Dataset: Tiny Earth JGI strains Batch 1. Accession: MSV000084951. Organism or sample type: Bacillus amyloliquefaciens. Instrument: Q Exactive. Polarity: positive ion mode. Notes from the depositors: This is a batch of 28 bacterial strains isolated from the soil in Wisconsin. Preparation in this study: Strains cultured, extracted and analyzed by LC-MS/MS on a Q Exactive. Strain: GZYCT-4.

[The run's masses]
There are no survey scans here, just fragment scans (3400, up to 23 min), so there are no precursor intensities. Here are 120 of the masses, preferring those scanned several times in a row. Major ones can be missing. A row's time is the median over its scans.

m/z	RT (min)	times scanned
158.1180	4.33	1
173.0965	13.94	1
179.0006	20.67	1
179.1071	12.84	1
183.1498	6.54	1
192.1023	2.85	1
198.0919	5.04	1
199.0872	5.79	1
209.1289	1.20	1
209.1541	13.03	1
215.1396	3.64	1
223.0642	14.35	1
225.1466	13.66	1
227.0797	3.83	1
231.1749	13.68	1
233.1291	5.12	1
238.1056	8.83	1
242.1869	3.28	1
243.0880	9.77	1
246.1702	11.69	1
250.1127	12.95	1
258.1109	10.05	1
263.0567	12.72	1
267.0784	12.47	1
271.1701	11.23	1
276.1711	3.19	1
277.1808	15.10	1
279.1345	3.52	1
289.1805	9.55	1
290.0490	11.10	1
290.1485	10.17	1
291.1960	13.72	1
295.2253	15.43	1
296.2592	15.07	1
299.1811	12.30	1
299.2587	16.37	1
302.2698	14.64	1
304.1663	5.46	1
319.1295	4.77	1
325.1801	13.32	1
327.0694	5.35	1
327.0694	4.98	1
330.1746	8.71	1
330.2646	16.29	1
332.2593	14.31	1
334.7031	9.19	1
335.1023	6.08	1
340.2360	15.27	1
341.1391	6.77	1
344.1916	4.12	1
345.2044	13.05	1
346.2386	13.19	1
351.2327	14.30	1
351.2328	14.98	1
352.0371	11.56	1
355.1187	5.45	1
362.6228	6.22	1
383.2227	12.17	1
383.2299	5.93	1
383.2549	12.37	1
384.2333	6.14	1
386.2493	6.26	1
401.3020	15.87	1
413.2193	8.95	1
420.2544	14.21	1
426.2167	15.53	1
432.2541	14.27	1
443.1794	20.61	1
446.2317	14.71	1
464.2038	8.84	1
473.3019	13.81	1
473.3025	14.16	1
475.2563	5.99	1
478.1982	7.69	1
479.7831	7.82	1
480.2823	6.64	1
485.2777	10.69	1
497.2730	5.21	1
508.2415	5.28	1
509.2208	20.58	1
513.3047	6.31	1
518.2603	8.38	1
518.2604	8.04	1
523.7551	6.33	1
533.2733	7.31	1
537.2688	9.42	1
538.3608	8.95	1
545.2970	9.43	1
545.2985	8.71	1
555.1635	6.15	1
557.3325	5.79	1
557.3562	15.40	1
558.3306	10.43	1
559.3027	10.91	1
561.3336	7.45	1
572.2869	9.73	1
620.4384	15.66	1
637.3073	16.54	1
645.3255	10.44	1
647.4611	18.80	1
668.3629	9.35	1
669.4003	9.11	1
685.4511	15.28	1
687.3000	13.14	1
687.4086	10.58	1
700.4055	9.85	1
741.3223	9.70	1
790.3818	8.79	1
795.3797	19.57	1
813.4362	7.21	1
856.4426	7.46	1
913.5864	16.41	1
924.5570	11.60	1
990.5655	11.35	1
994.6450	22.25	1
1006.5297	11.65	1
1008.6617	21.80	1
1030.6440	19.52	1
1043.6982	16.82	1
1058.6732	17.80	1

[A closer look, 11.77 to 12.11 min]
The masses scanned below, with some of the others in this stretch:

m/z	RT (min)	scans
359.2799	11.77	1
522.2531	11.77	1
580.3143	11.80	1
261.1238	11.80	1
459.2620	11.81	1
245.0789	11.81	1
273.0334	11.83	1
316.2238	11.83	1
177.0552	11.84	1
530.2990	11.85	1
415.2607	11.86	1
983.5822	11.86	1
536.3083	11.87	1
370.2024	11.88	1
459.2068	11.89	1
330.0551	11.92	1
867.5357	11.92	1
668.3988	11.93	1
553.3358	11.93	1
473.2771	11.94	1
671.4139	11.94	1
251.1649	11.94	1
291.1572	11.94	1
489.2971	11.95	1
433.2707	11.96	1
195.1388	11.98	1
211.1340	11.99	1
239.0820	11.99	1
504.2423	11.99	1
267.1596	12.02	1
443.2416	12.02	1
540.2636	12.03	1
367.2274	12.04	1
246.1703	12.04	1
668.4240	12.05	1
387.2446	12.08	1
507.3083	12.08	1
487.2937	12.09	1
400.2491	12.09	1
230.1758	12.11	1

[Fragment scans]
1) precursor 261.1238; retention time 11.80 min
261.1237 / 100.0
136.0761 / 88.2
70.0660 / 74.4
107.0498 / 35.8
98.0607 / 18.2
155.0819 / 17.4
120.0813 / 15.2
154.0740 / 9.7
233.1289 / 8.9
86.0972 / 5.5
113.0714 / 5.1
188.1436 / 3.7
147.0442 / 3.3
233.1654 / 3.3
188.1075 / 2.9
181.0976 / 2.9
Putatively cyclo(tyrosyl-prolyl) (C14H16N2O3, [M+H]+): O=C1C(Cc2ccc(O)cc2)N=C(O)C2CCCN12. Class: Carboxylic acids and derivatives.

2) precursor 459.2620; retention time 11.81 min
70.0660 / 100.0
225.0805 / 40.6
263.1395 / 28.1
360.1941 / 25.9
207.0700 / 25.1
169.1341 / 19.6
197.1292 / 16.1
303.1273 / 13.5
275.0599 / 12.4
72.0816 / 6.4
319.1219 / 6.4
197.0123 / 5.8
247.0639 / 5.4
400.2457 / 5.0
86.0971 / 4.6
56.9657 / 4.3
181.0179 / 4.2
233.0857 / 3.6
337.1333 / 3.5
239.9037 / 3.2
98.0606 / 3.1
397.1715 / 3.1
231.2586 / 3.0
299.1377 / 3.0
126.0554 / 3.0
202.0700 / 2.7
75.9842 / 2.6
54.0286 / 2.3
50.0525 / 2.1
Ion C24H35N4O5+, likely [M+H]+ of C24H34N4O5; structure open. Confidence 0.98.
Candidates for C24H34N4O5 [M+H]+, with the chance of each: CC(C)C(N)C(=O)N1CCCC1C(=O)N1CCCC1C(=O)NC(Cc1ccccc1)C(=O)O (in silico) (15%); not listed (85%)

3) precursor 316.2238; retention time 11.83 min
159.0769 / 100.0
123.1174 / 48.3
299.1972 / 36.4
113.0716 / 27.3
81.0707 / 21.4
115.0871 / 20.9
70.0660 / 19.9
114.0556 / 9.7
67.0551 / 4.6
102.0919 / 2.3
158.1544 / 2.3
Assigned ions: 299.1972 C15H27N2O4+, 159.0769 C6H11N2O3+, 123.1174 C9H15+, 113.0716 C5H9N2O+. Ion C15H30N3O4+, likely [M+H]+ of C15H29N3O4; structure open. Confidence 0.91. Class: Carboxylic acids and derivatives.
Candidates for C15H29N3O4 [M+H]+, with the chance of each: Citrulline-C9:0, CCCCCCCCC(=O)NC(CCCNC(N)=O)C(=O)O (in silico) (7%); CC(C)CCCCCC(=O)NC(CCCNC(N)=O)C(=O)O (in silico) (4%); not listed (89%)

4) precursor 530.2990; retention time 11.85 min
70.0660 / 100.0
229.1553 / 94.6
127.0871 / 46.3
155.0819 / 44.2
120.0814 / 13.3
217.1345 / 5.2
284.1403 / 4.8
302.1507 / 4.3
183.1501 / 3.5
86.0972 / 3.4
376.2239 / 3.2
Peaks explained: 229.1553 C11H21N2O3+, 155.0819 C7H11N2O2+, 127.0871 C6H11N2O+, 70.0660 C4H8N+. Ion C27H40N5O6+, likely [M+H]+ of C27H39N5O6; structure open. Confidence 0.99. Class: Polypeptides.
Candidates for C27H39N5O6 [M+H]+, with the chance of each: CCC(C)C(NC(=O)C1CCCN1C(=O)C(Cc1ccccc1)NC(=O)C1CCCN1C(=O)CN)C(=O)O (49%); CC(C)CC(NC(=O)C1CCCN1C(=O)C(Cc1ccccc1)NC(=O)C1CCCN1C(=O)CN)C(=O)O (21%); not listed (30%)

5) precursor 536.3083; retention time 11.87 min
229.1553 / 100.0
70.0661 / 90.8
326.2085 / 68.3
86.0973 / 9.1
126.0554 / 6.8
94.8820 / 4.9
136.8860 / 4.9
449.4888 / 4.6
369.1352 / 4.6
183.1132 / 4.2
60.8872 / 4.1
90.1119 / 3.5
Fragments: 326.2085 C16H28N3O4+, 229.1553 C11H21N2O3+, 70.0661 C4H8N+. Ion C26H42N5O7+, likely [M+H]+ of C26H41N5O7; structure open. Confidence 0.99. Class: Polypeptides.
Candidates for C26H41N5O7 [M+H]+, with the chance of each: CC(C)CC(NC(=O)C1CCCN1C(=O)C1CCCN1C(=O)C(NC(=O)C1CCC(=O)N1)C(C)C)C(=O)O (in silico) (8%); CCC(C)C(NC(=O)C1CCCN1C(=O)C1CCCN1C(=O)C(NC(=O)C1CCC(=O)N1)C(C)C)C(=O)O (in silico) (5%); not listed (87%)

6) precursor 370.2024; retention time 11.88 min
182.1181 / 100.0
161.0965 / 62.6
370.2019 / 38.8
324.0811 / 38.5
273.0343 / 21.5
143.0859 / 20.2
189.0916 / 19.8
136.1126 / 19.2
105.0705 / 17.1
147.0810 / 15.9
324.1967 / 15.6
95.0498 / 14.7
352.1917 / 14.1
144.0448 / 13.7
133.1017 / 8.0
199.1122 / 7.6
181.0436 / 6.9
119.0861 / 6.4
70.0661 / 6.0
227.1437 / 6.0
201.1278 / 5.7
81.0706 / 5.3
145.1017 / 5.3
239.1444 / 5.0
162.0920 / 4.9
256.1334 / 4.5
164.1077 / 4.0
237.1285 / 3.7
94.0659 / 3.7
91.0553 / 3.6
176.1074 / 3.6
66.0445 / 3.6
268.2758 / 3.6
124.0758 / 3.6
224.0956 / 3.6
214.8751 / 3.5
The ion is C22H28NO4+. Confidence 1.00.

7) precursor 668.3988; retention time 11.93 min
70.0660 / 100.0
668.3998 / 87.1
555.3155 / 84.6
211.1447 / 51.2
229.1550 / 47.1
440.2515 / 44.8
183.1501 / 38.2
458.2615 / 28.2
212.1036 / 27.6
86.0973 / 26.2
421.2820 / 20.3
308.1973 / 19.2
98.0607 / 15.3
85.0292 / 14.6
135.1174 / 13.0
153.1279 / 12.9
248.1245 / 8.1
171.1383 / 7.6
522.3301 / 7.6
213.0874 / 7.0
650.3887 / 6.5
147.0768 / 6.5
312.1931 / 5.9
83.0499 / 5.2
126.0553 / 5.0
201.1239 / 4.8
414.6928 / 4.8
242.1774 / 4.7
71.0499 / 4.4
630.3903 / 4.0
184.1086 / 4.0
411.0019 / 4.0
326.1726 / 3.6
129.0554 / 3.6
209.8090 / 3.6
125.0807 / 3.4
Tentatively CCC(C)C(N)C(=O)N1CCCC1C(=O)N1CCCC1C(=O)NC(CC(C)C)C(=O)NC(C(=O)NC(CCC(N)=O)C(=O)O)C(C)O or a related isomer (C31H53N7O9, [M+H]+). Confidence 0.52. Class: Polypeptides.

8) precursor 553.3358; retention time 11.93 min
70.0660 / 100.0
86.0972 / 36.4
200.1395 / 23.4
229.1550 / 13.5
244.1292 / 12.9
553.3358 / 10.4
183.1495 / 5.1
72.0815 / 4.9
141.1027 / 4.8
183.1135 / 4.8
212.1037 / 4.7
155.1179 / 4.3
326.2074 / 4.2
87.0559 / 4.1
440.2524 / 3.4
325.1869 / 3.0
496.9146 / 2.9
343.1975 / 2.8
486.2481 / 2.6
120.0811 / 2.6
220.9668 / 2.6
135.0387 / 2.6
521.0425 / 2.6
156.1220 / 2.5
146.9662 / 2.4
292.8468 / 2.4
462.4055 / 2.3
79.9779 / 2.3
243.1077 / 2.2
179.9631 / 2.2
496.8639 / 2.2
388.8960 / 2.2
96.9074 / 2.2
Ion C26H45N6O7+, likely [M+H]+ of C26H44N6O7; structure open. Confidence 0.94. Class: Polypeptides.

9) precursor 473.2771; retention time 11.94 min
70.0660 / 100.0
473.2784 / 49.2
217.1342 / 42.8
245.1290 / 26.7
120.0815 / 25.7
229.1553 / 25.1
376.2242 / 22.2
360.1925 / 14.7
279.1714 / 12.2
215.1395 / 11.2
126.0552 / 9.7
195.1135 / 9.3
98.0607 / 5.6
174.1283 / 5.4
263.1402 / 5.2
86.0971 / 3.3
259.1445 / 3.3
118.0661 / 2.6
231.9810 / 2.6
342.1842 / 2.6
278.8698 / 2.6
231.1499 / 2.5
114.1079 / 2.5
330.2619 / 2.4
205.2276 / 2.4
Assigned ions: 376.2242 C20H30N3O4+, 245.1290 C14H17N2O2+, 229.1553 C11H21N2O3+, 217.1342 C13H17N2O+, 120.0815 C8H10N+, 70.0660 C4H8N+. Ion C25H37N4O5+, likely [M+H]+ of C25H36N4O5; structure open. Confidence 0.98. Class: Polypeptides.
Candidates for C25H36N4O5 [M+H]+, with the chance of each: CC(C)CC(NC(=O)C(Cc1ccccc1)NC(=O)C1CCCN1C(=O)C1CCCN1)C(=O)O (in silico) (16%); CCC(C)C(NC(=O)C(Cc1ccccc1)NC(=O)C1CCCN1C(=O)C1CCCN1)C(=O)O (in silico) (7%); not listed (77%)

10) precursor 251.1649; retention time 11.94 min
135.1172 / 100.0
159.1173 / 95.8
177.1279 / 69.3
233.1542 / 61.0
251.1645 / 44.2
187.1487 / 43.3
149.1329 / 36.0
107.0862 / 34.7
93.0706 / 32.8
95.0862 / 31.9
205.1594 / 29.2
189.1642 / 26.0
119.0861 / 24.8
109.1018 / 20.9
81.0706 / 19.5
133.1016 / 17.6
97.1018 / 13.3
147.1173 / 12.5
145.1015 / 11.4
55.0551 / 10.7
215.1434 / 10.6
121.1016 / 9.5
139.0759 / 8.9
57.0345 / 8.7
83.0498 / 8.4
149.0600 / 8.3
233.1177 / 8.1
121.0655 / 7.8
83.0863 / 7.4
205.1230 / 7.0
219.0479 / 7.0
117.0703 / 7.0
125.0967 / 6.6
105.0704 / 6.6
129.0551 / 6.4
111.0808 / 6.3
Fragment formulas: 177.1279 C12H17O+, 159.1173 C12H15+, 135.1172 C10H15+. The ion is C15H23O3+. Confidence 1.00.

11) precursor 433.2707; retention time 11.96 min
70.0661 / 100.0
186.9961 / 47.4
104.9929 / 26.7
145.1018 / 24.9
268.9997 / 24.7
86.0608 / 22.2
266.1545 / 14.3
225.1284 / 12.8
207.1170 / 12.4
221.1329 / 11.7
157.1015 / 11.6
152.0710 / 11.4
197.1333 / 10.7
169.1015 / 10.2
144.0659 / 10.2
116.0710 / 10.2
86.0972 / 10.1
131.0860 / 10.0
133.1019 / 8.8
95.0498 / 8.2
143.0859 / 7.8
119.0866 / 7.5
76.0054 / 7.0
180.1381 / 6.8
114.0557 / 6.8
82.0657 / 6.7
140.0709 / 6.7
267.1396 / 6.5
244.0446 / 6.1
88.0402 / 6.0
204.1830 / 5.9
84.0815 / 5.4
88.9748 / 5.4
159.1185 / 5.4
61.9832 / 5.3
Best ion formula, uncertain: C24H37N2O5+. Another ion of the same compound would help confirm this. Confidence 0.61.

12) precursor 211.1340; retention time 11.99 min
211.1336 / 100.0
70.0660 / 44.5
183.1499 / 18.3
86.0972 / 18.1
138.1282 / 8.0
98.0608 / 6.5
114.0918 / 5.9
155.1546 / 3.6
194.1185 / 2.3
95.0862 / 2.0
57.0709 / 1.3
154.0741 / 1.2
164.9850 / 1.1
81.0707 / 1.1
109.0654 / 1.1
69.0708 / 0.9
By mass alone: 86.0972 C5H12N+. Often a marker: 86.0972 (leucine or isoleucine immonium); isomers are possible.

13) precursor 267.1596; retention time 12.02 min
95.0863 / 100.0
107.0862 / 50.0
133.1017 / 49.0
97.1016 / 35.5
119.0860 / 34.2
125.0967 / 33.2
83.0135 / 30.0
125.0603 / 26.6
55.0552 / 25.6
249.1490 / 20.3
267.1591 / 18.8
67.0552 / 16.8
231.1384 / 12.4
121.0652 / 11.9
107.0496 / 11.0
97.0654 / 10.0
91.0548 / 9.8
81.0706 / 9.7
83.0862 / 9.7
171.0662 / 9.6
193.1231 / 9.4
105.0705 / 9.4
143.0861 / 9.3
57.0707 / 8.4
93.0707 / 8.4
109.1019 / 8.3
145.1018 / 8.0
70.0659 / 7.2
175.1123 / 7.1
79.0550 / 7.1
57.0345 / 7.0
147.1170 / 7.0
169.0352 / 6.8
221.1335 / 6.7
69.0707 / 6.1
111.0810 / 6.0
Fragment formulas: 107.0862 C8H11+, 95.0863 C7H11+. The ion is C15H23O4+. Confidence 0.99.

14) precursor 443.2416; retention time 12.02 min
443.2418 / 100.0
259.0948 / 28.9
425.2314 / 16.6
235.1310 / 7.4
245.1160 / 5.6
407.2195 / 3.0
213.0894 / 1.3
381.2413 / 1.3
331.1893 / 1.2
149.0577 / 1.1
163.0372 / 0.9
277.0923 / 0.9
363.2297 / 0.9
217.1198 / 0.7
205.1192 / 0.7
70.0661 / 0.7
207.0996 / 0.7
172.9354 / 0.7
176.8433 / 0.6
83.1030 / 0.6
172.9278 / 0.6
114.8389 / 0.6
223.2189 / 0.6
Ion C24H36NaO6+, likely [M+Na]+ of C24H36O6; structure open. Confidence 0.98.

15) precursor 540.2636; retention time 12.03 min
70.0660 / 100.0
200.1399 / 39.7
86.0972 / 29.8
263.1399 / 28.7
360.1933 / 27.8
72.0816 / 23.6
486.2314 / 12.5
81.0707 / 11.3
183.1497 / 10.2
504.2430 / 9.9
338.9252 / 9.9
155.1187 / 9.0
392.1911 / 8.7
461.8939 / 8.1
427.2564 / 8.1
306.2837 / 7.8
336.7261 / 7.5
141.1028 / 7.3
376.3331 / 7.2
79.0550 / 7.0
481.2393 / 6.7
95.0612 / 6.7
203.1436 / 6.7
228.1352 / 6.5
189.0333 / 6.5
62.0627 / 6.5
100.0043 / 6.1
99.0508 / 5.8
Losses from the precursor: 3 H2O to 486.2314. Best ion formula, uncertain: C27H42NO8S+. Another ion of the same compound would help confirm this. Confidence 0.75.

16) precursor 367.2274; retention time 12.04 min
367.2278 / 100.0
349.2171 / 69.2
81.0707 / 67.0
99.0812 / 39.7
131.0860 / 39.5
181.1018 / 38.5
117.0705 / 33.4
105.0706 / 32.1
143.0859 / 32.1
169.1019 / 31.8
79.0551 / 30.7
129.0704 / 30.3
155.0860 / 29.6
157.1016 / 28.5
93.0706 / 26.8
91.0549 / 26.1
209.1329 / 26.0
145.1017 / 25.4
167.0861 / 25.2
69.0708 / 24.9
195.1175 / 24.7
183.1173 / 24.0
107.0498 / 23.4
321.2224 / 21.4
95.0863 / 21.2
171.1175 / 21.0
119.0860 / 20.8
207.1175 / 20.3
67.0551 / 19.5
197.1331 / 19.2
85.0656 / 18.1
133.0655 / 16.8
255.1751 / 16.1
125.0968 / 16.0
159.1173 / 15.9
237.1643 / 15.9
The ion is C24H31O3+. Confidence 1.00.

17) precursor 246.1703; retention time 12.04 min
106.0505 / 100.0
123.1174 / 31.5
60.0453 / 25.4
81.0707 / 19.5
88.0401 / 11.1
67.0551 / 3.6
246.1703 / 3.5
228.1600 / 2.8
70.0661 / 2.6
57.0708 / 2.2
The ion is C12H24NO4+. Confidence 1.00. Class: Carboxylic acids and derivatives.

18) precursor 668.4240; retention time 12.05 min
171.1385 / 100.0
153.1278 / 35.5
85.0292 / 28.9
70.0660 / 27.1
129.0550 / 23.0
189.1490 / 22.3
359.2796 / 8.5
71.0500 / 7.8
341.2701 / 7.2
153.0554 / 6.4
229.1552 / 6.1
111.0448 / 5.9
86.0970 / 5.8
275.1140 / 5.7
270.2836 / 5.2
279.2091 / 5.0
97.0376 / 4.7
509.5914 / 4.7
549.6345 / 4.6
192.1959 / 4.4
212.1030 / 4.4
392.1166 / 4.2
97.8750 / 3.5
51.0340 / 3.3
Peaks explained: 359.2796 C20H39O5+, 189.1490 C10H21O3+, 171.1385 C10H19O2+, 153.1278 C10H17O+, 129.0550 C6H9O3+, 85.0292 C4H5O2+. The ion is C32H62NO13+. Confidence 1.00.

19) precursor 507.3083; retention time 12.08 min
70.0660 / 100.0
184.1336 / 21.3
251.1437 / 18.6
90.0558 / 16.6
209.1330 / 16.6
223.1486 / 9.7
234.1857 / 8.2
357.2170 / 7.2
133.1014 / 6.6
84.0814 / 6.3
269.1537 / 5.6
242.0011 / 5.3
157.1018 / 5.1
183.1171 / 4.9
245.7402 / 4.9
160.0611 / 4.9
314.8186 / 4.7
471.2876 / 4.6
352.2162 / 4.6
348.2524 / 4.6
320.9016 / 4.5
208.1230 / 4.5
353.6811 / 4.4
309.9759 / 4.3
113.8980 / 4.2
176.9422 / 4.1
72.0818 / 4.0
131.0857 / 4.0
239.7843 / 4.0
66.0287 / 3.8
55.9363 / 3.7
By mass alone: 157.1018 C12H13+, 133.1014 C10H13+, 84.0814 C5H10N+.

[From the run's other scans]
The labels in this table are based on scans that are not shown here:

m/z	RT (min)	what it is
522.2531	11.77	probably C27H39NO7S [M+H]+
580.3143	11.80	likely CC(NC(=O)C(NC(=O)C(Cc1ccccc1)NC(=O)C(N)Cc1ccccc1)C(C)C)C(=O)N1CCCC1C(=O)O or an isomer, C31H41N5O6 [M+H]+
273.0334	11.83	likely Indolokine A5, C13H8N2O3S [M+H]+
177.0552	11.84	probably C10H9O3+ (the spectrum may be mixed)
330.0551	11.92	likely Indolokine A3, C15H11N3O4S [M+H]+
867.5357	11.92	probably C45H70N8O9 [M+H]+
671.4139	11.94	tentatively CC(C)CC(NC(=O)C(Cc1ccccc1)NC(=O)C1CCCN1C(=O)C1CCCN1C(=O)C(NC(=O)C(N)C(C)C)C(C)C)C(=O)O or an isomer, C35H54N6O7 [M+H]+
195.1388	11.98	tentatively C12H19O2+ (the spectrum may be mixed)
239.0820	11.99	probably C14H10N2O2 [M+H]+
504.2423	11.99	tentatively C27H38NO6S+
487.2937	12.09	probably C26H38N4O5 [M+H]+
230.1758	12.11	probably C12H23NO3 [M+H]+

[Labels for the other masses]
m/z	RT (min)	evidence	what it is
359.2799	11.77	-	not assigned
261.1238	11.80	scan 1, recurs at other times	putatively cyclo(tyrosyl-prolyl), C14H16N2O3 [M+H]+ (perhaps background, or a peak's tail)
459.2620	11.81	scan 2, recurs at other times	probably C24H34N4O5 [M+H]+ (perhaps background, or a peak's tail)
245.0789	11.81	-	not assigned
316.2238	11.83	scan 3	probably C15H29N3O4 [M+H]+
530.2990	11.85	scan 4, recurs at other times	probably C27H39N5O6 [M+H]+ (perhaps background, or a peak's tail)
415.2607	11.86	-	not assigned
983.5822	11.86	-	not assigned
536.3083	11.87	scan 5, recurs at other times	probably C26H41N5O7 [M+H]+ (perhaps background, or a peak's tail)
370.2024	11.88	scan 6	C22H28NO4+
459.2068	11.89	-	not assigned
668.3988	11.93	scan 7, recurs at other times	tentatively CCC(C)C(N)C(=O)N1CCCC1C(=O)N1CCCC1C(=O)NC(CC(C)C)C(=O)NC(C(=O)NC(CCC(N)=O)C(=O)O)C(C)O or an isomer, C31H53N7O9 [M+H]+ (perhaps background, or a peak's tail)
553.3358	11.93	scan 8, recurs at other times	probably C26H44N6O7 [M+H]+ (perhaps background, or a peak's tail)
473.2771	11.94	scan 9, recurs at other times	probably C25H36N4O5 [M+H]+ (perhaps background, or a peak's tail)
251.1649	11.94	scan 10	C15H23O3+
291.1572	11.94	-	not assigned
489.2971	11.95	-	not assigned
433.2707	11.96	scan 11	tentatively C24H37N2O5+
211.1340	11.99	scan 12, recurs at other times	not assigned (perhaps background, or a peak's tail)
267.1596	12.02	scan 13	C15H23O4+
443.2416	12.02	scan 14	probably C24H36O6 [M+Na]+
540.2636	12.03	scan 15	tentatively C27H42NO8S+
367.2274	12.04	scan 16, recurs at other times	C24H31O3+ (perhaps background, or a peak's tail)
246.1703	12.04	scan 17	C12H24NO4+
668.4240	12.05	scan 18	C32H62NO13+
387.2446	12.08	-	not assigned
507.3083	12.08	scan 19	not assigned
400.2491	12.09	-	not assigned